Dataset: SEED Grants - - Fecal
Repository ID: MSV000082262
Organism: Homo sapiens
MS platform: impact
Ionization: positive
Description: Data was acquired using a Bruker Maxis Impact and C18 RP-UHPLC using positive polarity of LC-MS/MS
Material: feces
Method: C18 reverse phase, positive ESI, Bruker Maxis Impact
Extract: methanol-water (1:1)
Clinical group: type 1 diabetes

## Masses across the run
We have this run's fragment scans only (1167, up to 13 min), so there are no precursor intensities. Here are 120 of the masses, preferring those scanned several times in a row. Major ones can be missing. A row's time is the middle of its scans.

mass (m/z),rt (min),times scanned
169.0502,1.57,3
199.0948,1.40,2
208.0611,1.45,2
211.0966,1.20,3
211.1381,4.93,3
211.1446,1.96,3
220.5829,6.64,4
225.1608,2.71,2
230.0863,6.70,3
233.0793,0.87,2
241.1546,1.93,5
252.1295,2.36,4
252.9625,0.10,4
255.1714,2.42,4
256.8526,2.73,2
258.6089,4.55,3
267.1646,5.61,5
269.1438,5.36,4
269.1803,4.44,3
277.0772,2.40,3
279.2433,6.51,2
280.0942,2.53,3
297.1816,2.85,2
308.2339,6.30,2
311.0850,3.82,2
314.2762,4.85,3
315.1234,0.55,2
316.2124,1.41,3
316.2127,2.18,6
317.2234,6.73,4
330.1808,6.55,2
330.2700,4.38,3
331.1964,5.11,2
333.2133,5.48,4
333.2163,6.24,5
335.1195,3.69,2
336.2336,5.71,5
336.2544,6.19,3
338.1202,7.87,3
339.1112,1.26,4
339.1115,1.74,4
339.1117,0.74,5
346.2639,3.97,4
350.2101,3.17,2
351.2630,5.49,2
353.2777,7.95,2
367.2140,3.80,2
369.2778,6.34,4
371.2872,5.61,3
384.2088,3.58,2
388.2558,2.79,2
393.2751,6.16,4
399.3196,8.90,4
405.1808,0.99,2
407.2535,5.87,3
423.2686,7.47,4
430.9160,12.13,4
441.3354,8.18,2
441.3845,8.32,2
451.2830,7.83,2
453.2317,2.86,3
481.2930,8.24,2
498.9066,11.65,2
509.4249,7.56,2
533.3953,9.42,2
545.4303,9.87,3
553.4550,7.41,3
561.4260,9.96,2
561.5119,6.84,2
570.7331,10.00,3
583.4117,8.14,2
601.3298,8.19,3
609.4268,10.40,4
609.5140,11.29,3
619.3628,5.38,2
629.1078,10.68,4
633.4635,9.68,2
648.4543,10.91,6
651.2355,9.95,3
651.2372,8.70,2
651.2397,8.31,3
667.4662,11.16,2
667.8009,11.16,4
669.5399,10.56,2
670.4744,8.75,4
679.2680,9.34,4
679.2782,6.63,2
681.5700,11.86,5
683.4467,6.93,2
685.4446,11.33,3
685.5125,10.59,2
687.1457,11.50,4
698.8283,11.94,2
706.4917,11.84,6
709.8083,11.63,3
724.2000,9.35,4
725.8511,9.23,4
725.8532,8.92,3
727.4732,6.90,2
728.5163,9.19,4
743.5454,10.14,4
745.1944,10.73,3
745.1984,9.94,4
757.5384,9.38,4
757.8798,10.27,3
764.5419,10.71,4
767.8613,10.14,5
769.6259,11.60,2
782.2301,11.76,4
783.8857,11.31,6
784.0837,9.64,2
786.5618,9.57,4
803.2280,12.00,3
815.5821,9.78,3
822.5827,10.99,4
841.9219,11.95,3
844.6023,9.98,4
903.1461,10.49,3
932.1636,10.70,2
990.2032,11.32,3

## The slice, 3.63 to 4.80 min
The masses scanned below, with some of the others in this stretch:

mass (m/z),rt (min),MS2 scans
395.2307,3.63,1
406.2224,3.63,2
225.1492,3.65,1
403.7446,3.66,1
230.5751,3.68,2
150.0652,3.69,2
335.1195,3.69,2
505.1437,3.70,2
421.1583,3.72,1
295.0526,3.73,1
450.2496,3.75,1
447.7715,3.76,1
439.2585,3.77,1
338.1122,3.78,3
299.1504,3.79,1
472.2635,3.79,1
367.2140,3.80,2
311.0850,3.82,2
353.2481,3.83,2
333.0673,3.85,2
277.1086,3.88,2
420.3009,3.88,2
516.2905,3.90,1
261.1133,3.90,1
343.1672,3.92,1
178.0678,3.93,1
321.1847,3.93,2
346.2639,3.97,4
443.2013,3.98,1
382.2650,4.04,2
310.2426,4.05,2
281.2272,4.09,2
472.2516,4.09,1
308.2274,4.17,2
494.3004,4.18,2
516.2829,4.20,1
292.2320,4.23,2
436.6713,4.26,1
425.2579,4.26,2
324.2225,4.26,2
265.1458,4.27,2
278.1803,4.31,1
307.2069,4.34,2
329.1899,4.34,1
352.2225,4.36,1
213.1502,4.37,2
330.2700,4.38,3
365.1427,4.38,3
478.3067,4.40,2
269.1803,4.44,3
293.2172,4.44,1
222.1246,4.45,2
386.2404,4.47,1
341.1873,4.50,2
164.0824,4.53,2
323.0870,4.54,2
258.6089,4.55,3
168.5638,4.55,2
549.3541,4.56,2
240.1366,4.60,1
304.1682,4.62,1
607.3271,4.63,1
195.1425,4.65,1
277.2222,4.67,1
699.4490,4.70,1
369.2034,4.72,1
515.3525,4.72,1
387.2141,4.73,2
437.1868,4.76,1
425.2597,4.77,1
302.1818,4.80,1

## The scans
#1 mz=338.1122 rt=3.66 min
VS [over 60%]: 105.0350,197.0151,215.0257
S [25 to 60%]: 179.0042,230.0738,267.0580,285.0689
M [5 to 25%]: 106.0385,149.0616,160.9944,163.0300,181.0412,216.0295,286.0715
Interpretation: No annotation.

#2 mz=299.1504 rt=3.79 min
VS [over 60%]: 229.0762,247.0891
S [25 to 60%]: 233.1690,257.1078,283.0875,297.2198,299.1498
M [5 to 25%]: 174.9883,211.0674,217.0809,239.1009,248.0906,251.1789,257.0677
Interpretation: No confident match or formula.

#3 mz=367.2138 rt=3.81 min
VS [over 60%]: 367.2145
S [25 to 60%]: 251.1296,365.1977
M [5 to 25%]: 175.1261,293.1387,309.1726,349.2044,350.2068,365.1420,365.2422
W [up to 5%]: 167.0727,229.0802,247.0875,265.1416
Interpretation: Tentative composition C18H32NaO6+. This scan alone may not settle the call.

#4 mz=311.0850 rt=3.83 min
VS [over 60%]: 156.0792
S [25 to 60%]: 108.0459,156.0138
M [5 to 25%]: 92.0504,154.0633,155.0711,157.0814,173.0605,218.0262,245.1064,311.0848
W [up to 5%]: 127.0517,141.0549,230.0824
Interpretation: Tentatively Sulfadimethoxine, COc1cc(NS(=O)(=O)c2ccc(N)cc2)nc(OC)n1 (C12H14N4O4S, [M+H]+). This scan alone may not settle the call. (p = 0.65).
Peak assignments:
- m/z 92.0504 C6H6N+
- m/z 108.0459 C6H6NO+
- m/z 141.0549 C7H9O3+ (C5H6N4OS lost)
- m/z 155.0711 C8H11O3+ (C4H4N4OS lost)
- m/z 218.0262 C11H8NO2S+ (CH7N3O2 lost)
- m/z 245.1064 C12H13N4O2+ (H2O2S lost)
- m/z 311.0848 precursor
Possible structures for C12H14N4O4S [M+H]+ (probability):
- Sulfadimethoxine, COc1cc(NS(=O)(=O)c2ccc(N)cc2)nc(OC)n1 (0.65)
- sulphamoprine, COc1cc(OC)nc(NS(=O)(=O)c2ccc(N)cc2)n1 (0.08)
- Sulfadoxine, COc1ncnc(NS(=O)(=O)c2ccc(N)cc2)c1OC (0.04)
- other (0.23)

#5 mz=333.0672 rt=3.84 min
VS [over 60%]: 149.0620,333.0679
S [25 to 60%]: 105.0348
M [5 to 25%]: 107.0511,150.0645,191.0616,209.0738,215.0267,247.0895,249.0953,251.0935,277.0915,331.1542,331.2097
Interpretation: Appears at about the same time as scan 4, and the two masses fit one molecule, C12H14N4O4S, as [M+H]+ there and [M+Na]+ here. From this scan alone: Reads as inorganic or metal-containing ion. This scan alone may not settle the call. (p = 0.68)

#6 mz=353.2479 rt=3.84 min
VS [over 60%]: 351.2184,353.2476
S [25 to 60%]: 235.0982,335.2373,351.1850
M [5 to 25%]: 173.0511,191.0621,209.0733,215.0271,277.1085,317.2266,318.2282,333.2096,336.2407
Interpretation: Tentative composition C19H33N2O4+. This scan alone may not settle the call.

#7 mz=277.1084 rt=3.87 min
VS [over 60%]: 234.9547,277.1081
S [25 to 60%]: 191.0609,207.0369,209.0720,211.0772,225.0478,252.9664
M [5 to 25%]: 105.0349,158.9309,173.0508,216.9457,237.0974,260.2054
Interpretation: Reads as inorganic or metal-containing ion. This scan alone may not settle the call. (p = 0.63)

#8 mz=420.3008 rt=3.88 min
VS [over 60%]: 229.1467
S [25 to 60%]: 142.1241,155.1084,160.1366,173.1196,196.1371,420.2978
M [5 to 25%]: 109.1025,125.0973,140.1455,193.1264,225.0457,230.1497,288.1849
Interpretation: Low-mass fragments fit 140.1455 C9H18N+, 109.1025 C8H13+.

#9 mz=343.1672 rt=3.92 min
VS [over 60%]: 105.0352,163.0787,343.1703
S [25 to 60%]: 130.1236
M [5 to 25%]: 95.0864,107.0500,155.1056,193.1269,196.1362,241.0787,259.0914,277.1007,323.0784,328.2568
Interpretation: Low-mass fragments fit 95.0864 C7H11+.

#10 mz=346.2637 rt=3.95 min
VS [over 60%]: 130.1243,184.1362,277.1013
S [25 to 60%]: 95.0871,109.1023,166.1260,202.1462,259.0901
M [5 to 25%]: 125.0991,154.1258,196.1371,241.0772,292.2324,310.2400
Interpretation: Tentative composition C18H36NO5+. This scan alone may not settle the call. Some main peaks are unassigned, so the spectrum may be mixed.

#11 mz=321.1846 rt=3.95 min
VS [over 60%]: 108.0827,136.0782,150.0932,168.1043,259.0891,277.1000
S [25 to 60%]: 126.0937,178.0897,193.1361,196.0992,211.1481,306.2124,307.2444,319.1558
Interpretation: Tentative composition C17H25N2O4+. This scan alone may not settle the call. Some main peaks are unassigned, so the spectrum may be mixed.

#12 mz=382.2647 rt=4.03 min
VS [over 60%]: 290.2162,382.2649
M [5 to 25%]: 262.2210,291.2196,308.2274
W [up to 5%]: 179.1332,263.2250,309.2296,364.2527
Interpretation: Not annotated.

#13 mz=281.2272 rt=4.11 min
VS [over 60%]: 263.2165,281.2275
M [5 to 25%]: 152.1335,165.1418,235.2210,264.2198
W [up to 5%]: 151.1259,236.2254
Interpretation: Precursor loses H2O to 263.2165, CH2O2 to 235.2210.

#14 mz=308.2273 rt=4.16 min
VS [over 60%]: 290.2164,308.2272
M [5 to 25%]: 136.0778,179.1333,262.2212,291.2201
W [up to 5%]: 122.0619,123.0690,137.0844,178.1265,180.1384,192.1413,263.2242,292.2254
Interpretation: Precursor loses H2O to 290.2164, CH2O2 to 262.2212.

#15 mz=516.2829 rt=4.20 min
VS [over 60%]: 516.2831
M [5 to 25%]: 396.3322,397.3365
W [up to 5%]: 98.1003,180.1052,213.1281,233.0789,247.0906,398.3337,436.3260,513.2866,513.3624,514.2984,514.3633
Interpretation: Tentative composition C27H43NNaO5S+. Another ion of the same compound would help confirm this.

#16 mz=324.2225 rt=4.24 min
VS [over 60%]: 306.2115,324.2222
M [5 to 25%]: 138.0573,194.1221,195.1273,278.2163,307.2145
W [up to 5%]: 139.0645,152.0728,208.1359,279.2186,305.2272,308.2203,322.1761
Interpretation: Precursor loses H2O to 306.2115, CH2O2 to 278.2163.

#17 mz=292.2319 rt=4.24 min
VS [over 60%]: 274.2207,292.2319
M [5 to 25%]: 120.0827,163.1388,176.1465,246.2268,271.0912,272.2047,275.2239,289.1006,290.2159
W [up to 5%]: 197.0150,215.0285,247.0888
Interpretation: Precursor loses H2O to 274.2207, CH2O2 to 246.2268.

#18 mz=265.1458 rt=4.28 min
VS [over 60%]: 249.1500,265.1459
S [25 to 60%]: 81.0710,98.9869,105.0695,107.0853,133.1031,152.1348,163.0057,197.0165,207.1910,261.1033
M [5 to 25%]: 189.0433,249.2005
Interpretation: Tentative composition C15H21O4+. This scan alone may not settle the call. Some main peaks are unassigned, so the spectrum may be mixed.

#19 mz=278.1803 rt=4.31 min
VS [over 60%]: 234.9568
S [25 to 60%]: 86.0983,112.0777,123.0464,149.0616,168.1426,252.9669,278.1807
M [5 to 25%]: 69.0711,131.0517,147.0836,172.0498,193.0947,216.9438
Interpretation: Low-mass fragments fit 112.0777 C6H10NO+, 86.0983 C5H12N+, 69.0711 C5H9+.

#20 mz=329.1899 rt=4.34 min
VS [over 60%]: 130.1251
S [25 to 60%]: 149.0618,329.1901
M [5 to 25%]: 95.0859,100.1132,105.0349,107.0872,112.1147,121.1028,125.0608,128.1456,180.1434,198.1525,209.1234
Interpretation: Low-mass fragments fit 121.1028 C9H13+, 107.0872 C8H11+, 100.1132 C6H14N+.

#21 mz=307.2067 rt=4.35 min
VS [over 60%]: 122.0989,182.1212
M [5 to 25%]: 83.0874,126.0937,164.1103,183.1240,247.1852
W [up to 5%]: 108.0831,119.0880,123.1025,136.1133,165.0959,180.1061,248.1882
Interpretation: Precursor loses C2H4O2 to 247.1852. Low-mass fragments fit 83.0874 C6H11+.

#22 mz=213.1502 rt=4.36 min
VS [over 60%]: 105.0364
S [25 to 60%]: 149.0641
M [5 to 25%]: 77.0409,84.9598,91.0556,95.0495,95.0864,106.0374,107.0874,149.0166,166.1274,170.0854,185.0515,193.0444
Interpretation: Low-mass fragments fit 107.0874 C8H11+, 95.0864 C7H11+.

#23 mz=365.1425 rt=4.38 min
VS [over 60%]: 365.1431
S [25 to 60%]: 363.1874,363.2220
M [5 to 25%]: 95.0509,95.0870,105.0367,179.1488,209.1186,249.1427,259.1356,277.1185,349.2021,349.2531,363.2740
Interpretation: Low-mass fragments fit 95.0870 C7H11+, 95.0509 C6H7O+.

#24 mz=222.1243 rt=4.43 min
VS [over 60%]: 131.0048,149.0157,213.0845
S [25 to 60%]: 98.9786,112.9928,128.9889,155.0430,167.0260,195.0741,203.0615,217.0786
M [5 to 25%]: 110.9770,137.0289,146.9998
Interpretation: No confident match or formula.

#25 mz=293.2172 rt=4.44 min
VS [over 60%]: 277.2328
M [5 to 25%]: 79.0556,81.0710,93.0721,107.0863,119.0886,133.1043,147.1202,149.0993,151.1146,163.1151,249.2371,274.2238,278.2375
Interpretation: Low-mass fragments fit 81.0710 C6H9+, 79.0556 C6H7+.

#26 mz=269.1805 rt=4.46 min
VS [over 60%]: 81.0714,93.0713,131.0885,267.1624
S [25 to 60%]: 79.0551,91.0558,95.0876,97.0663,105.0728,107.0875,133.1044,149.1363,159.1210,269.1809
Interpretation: Low-mass fragments fit 107.0875 C8H11+, 95.0876 C7H11+, 93.0713 C7H9+, 81.0714 C6H9+, 79.0551 C6H7+.

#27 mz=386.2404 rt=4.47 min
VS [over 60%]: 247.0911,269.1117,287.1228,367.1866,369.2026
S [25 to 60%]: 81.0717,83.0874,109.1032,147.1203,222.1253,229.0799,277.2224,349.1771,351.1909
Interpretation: Low-mass fragments fit 109.1032 C8H13+, 83.0874 C6H11+, 81.0717 C6H9+.

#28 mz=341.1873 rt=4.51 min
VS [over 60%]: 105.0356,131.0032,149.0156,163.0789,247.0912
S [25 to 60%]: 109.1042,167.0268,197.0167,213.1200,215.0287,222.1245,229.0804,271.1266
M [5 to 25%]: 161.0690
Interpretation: No annotation.

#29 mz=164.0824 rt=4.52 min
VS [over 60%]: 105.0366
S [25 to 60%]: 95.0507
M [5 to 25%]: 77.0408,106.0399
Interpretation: Tentative composition C8H10N3O+. The call may need more than this one scan. Some main peaks are unassigned, so the spectrum may be mixed.

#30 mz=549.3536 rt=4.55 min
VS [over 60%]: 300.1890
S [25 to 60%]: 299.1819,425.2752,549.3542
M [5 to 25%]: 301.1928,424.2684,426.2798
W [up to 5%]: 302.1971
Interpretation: Candidate ion formulas, none certain: C30H49N2O7+, score 0.09.

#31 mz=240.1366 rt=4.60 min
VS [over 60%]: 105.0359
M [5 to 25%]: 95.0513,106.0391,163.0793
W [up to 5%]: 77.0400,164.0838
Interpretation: Candidate ion formulas, none certain: C8H22N3O3S+, score 0.09.

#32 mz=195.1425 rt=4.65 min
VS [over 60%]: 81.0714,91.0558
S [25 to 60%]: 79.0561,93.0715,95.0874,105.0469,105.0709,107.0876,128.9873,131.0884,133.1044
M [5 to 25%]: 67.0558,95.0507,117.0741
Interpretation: No annotation.

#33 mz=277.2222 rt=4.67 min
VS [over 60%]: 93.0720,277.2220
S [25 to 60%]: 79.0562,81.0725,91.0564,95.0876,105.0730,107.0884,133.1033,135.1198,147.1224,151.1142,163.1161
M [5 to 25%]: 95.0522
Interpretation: Unassigned.

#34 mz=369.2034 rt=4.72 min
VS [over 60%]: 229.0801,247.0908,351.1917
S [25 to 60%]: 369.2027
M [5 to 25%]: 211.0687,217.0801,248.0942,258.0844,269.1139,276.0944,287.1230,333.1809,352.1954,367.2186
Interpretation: Precursor loses H2O to 351.1917, 2 H2O to 333.1809.

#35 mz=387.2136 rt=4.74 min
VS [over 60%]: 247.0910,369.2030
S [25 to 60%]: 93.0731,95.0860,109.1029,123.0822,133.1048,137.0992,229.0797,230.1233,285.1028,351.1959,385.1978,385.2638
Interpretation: Precursor loses H2O to 369.2030. Low-mass fragments fit 109.1029 C8H13+.

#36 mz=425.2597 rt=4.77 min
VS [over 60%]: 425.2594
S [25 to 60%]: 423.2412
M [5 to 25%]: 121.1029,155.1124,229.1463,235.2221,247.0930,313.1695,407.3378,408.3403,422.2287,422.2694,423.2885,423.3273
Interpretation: Low-mass fragments fit 121.1029 C9H13+.

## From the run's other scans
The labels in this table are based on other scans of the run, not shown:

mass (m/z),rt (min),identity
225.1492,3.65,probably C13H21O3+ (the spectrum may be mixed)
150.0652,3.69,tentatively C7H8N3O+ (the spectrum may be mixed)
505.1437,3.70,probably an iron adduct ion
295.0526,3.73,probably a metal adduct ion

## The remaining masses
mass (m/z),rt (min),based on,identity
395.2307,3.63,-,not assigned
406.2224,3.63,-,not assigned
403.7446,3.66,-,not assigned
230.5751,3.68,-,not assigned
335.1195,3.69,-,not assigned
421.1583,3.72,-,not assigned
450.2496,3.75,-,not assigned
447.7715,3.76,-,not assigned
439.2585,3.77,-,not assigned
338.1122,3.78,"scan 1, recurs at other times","not assigned (perhaps background, or a peak's tail)"
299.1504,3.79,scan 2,not assigned
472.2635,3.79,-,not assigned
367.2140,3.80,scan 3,tentatively C18H32NaO6+
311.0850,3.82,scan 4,"tentatively Sulfadimethoxine, C12H14N4O4S [M+H]+, often an added standard"
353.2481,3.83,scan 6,tentatively C19H33N2O4+
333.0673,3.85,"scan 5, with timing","probably [M+Na]+ of the molecule that gives 311.0850 (tentatively Sulfadimethoxine), often an added standard"
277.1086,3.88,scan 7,probably an inorganic or metal-containing ion
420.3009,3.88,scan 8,not assigned
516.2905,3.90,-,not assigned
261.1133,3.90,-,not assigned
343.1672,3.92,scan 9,not assigned
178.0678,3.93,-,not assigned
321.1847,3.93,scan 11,tentatively C17H25N2O4+ (the spectrum may be mixed)
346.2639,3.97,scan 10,tentatively C18H36NO5+ (the spectrum may be mixed)
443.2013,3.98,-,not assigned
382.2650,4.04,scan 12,not assigned
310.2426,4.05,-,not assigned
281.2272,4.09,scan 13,not assigned
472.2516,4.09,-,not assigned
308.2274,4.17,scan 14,not assigned
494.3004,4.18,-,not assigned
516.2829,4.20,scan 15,tentatively C27H43NNaO5S+
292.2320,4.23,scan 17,not assigned
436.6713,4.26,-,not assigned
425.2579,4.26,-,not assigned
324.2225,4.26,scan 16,not assigned
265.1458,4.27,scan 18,tentatively C15H21O4+ (the spectrum may be mixed)
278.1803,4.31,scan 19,not assigned
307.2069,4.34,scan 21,not assigned
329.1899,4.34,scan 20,not assigned
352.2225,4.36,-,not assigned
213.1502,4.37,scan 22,not assigned
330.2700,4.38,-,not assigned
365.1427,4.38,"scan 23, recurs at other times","not assigned (perhaps background, or a peak's tail)"
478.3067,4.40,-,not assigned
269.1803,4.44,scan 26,not assigned
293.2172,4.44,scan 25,not assigned
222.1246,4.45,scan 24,not assigned
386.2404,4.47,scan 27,not assigned
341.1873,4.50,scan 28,not assigned
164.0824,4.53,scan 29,tentatively C8H10N3O+ (the spectrum may be mixed)
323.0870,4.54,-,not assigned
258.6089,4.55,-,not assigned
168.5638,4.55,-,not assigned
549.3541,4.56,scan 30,not assigned
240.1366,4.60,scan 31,not assigned
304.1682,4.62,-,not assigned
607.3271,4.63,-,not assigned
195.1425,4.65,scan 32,not assigned
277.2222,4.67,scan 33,not assigned
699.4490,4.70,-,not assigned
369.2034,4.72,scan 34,not assigned
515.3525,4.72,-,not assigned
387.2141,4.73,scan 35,not assigned
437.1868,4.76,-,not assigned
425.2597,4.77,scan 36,not assigned
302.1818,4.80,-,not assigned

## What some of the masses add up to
- At 3.82 min, 2 masses probably come from one molecule, tentatively Sulfadimethoxine (C12H14N4O4S), often an added standard: 311.0850 [M+H]+ and 333.0673 [M+Na]+.